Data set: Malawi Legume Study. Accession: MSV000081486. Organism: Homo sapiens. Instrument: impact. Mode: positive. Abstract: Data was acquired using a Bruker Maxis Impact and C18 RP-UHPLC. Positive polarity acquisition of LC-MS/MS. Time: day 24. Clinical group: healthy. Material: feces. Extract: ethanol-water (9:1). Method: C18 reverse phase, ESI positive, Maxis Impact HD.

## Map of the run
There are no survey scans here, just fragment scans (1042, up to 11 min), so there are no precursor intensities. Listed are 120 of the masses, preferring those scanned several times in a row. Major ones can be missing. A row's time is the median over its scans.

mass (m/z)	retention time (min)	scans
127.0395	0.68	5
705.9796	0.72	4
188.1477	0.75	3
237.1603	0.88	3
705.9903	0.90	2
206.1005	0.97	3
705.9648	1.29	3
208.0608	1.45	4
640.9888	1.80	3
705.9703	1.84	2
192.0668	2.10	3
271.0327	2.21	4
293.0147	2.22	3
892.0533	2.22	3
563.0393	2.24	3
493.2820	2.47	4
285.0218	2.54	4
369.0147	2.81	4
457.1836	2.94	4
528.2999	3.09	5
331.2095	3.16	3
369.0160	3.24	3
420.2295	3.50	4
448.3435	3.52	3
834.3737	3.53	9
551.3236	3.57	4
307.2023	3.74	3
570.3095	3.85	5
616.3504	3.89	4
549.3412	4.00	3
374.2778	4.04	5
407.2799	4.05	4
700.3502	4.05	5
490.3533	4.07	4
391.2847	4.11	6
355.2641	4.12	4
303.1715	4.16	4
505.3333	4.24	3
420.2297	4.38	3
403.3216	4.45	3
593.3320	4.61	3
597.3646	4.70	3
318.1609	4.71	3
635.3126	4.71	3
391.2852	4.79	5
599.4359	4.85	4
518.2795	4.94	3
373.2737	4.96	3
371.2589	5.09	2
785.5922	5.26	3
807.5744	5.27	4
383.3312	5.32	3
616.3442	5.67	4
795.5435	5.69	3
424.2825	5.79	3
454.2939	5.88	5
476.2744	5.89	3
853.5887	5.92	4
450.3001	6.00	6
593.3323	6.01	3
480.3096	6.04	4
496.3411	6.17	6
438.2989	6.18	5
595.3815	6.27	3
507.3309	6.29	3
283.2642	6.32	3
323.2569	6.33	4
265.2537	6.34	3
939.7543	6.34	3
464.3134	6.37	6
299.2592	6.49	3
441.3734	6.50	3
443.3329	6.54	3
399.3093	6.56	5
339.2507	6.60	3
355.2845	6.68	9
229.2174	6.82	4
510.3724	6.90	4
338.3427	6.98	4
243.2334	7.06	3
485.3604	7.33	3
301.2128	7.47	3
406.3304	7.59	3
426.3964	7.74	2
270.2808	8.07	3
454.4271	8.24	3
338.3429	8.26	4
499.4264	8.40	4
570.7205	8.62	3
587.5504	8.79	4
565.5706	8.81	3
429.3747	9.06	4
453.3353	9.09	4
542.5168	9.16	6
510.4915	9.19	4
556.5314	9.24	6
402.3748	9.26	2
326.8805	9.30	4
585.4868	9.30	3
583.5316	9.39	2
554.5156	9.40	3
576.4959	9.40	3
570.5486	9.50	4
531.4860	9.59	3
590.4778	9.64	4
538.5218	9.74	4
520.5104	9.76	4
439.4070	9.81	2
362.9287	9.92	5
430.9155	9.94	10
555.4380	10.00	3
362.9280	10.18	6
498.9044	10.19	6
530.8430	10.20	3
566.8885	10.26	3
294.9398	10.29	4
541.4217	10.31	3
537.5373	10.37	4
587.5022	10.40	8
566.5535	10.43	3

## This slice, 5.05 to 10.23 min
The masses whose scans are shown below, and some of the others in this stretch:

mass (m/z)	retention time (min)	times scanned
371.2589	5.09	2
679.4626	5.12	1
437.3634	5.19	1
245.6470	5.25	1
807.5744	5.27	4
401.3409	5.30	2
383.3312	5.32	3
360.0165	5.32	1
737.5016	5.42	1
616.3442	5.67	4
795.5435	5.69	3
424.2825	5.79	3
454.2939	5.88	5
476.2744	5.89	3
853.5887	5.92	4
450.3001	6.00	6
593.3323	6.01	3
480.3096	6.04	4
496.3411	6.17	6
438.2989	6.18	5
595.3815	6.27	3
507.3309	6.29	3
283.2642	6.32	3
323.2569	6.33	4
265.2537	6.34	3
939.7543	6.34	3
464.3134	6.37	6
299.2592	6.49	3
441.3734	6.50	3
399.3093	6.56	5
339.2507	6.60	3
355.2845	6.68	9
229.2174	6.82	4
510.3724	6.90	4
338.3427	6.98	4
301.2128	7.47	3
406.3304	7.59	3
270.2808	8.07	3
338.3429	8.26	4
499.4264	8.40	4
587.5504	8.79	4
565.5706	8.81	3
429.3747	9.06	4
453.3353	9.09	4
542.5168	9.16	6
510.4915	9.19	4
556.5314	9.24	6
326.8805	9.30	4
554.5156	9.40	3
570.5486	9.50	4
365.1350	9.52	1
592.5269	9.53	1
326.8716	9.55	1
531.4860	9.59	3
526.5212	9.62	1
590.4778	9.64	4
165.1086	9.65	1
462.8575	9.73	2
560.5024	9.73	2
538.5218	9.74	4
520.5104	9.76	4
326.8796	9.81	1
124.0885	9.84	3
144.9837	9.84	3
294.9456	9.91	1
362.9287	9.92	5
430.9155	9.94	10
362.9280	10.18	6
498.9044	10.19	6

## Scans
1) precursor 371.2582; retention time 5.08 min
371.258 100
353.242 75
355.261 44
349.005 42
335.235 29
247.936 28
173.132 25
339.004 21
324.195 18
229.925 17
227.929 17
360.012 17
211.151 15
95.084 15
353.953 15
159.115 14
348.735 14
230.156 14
Mass differences fit 2 H2O to 335.235. Best ion formula, uncertain: C24H35O3+. Some main peaks are unassigned, so the spectrum may be mixed.

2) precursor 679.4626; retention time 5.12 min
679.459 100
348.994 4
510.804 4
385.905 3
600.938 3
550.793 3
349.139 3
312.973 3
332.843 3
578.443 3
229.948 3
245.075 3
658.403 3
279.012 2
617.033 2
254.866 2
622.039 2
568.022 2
Best ion formula, uncertain: C33H68NaO12+. Another ion of the same compound would help confirm this.

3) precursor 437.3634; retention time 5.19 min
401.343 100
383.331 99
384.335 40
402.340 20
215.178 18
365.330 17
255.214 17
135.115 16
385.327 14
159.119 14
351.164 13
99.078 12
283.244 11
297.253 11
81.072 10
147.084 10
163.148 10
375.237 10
Mass differences fit 2 H2O to 401.343, 3 H2O to 383.331. The ion is C27H49O4+.

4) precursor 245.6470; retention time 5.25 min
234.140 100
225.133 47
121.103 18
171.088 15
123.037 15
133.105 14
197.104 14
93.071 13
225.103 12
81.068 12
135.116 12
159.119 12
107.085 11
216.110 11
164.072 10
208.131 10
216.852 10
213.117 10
Unknown.

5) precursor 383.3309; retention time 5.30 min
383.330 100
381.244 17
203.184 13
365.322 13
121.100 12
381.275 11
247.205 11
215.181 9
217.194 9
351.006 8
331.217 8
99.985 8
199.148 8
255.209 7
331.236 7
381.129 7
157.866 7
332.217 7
Mass differences fit H2O to 365.322. Best ion formula, uncertain: C27H43O+.

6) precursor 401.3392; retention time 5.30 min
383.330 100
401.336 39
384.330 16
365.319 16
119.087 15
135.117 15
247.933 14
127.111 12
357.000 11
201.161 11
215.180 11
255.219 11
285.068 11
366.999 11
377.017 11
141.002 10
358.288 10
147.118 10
Mass differences fit H2O to 383.330, 2 H2O to 365.319. Best ion formula, uncertain: C27H45O2+.

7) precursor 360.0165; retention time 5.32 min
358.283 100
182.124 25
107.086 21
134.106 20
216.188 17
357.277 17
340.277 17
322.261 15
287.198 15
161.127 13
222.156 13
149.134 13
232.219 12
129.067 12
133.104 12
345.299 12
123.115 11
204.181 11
By mass alone: 107.086 C8H11+.

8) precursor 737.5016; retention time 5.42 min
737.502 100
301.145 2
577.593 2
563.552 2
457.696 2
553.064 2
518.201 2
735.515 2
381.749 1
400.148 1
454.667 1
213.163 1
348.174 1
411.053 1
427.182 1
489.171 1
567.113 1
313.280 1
The ion is C36H74NaO13+. Another ion of the same compound would help confirm this.

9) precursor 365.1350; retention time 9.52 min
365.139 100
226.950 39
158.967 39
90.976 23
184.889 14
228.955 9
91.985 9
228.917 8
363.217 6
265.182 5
Best ion formula, uncertain: C20H22NaO5+. This scan alone may not settle the call.

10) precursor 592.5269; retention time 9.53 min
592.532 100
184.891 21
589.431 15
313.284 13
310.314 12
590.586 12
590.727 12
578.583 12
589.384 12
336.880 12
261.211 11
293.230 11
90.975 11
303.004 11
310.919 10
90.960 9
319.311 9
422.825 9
Best ion formula, uncertain: C37H70NO4+. This scan alone may not settle the call. Some main peaks are unassigned, so the spectrum may be mixed.

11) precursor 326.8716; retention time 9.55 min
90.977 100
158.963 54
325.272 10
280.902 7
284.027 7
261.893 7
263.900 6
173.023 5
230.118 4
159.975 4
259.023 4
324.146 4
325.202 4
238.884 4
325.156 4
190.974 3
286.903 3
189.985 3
Likely inorganic or metal-containing ion. This scan alone may not settle the call.

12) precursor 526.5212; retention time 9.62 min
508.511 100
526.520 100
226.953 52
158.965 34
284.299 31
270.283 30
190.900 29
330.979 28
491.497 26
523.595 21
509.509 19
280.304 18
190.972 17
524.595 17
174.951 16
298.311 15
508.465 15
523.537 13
Mass differences fit H2O to 508.511. Best ion formula, uncertain: C33H68NO3+. Some main peaks are unassigned, so the spectrum may be mixed.

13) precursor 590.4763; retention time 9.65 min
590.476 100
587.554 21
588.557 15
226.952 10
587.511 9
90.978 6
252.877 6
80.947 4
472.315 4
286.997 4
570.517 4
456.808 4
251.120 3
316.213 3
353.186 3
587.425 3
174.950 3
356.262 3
Best ion formula, uncertain: C36H64NO5+. This scan alone may not settle the call.

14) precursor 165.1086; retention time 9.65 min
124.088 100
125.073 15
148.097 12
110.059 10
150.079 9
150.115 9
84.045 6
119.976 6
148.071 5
Not annotated.

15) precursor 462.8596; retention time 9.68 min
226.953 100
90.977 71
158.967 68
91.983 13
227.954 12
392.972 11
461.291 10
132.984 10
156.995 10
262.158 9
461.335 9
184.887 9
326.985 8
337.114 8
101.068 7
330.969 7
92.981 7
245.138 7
Likely inorganic or metal-containing ion. This scan alone may not settle the call.

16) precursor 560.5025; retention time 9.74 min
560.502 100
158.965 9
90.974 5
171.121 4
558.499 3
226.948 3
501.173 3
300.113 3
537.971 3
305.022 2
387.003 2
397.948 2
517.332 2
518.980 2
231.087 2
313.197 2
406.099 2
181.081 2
Best ion formula, uncertain: C36H66NO3+. This scan alone may not settle the call.

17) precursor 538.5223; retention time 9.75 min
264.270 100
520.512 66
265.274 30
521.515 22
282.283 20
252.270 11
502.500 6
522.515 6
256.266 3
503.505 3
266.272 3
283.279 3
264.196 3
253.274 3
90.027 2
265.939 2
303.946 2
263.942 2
C34H67NO3, seen as [M+H]+: Cer 18:1;O2/16:0. Class: ceramide.

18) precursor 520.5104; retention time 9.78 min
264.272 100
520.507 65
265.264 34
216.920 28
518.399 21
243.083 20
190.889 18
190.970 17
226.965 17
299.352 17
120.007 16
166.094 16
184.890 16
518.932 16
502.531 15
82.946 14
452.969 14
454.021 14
Elutes with scan 17, and the two masses fit one molecule, C34H67NO3, as [M+H]+ there and [M+H-H2O]+ here. The ion is then C34H66NO2+.

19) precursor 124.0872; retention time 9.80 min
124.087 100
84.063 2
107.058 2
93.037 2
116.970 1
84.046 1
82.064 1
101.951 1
Likely formula C6H9N3 ([M+H]+, ion C6H10N3+).

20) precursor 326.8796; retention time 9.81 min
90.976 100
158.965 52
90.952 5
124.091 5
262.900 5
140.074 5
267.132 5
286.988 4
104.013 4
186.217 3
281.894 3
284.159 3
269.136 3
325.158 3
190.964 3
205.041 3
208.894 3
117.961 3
Likely salt cluster ion: C2H6O6Cl2Na4K+.

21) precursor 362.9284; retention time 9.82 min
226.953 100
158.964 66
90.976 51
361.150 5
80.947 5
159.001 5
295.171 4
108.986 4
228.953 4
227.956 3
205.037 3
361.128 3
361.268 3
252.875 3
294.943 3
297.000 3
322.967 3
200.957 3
Likely salt cluster ion.

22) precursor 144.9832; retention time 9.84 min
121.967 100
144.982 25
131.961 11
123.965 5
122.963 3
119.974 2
Best ion formula, uncertain: C5H2N2NaS+. This scan alone may not settle the call. Some main peaks are unassigned, so the spectrum may be mixed.

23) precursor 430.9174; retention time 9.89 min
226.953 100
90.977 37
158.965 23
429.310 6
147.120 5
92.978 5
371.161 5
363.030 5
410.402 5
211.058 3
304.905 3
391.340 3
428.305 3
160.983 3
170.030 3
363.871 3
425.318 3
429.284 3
Likely salt cluster ion.

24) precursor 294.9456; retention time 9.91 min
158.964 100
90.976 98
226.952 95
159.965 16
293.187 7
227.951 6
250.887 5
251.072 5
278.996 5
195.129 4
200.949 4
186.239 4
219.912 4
Likely inorganic or metal-containing ion.

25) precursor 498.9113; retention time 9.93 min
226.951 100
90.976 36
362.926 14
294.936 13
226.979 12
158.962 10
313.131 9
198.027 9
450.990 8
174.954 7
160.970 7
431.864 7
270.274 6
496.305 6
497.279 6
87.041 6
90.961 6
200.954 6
Likely inorganic or metal-containing ion. This scan alone may not settle the call.

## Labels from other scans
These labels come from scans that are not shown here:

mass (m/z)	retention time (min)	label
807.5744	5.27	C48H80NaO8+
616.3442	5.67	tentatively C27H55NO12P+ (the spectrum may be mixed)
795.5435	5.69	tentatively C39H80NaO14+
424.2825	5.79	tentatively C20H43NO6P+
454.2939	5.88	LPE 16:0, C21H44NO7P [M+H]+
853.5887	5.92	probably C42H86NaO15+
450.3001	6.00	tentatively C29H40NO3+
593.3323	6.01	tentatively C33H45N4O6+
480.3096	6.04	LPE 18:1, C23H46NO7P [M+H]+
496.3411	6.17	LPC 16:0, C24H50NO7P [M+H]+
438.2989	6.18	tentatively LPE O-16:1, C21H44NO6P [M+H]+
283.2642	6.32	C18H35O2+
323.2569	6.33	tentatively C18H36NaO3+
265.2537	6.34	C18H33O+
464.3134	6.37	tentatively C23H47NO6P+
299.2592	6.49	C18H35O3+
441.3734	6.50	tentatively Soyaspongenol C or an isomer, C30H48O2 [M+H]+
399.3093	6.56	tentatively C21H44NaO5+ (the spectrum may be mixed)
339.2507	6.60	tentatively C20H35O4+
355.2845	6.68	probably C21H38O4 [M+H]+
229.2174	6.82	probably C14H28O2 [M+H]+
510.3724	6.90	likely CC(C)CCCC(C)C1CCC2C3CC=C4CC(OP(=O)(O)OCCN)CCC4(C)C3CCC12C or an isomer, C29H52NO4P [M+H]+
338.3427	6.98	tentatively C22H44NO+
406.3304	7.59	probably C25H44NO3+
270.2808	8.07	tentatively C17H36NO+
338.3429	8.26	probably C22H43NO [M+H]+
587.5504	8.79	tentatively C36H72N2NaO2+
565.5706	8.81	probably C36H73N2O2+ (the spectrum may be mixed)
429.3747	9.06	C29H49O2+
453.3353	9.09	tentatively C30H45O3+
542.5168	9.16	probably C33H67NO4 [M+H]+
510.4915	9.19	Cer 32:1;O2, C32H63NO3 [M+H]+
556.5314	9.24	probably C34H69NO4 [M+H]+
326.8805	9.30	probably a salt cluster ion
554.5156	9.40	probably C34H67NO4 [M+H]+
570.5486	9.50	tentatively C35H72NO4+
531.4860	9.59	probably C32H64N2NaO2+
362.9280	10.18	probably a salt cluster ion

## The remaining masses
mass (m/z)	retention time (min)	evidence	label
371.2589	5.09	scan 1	tentatively C24H35O3+ (the spectrum may be mixed)
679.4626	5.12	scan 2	tentatively C33H68NaO12+
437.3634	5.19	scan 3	probably C27H49O4+
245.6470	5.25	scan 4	unknown
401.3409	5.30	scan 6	tentatively C27H45O2+
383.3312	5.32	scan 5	tentatively C27H43O+
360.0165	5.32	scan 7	unknown
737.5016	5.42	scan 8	probably C36H74NaO13+
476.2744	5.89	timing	probably [M+Na]+ of the molecule that gives 454.2939 (LPE 16:0)
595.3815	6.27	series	probably a PEG-type polymer or detergent, one of a series with steps of C2H4O
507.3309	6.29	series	probably a PEG-type polymer or detergent, one of a series with steps of C2H4O
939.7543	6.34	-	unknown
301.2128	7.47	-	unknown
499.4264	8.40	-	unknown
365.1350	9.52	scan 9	tentatively C20H22NaO5+
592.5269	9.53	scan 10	tentatively C37H70NO4+ (the spectrum may be mixed)
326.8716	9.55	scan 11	probably an inorganic or metal-containing ion
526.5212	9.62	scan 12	tentatively C33H68NO3+ (the spectrum may be mixed)
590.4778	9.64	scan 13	tentatively C36H64NO5+
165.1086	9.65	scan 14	unknown
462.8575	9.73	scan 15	probably an inorganic or metal-containing ion
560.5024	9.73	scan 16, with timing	tentatively C36H66NO3+, though it may just be [M+Na]+ of the molecule that gives 538.5218 (putatively Cer 18:1;O2/16:0)
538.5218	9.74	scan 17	putatively Cer 18:1;O2/16:0, C34H67NO3 [M+H]+
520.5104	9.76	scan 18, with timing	probably [M+H-H2O]+ of the molecule that gives 538.5218 (putatively Cer 18:1;O2/16:0)
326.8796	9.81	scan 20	probably a salt cluster ion
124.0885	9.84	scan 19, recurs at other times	probably C6H9N3 [M+H]+ (perhaps background, or a peak's tail)
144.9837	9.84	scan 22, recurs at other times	tentatively C5H2N2NaS+ (the spectrum may be mixed) (perhaps background, or a peak's tail)
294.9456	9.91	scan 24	probably an inorganic or metal-containing ion
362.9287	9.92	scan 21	probably a salt cluster ion
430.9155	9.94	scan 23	probably a salt cluster ion
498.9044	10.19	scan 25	probably an inorganic or metal-containing ion

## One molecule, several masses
- At 5.88 min, 2 masses probably come from one molecule, LPE 16:0 (C21H44NO7P): 454.2939 [M+H]+ and 476.2744 [M+Na]+.
- At 9.74 min, 2 masses probably come from one molecule, putatively Cer 18:1;O2/16:0 (C34H67NO3): 538.5218 [M+H]+ and 520.5104 [M+H-H2O]+.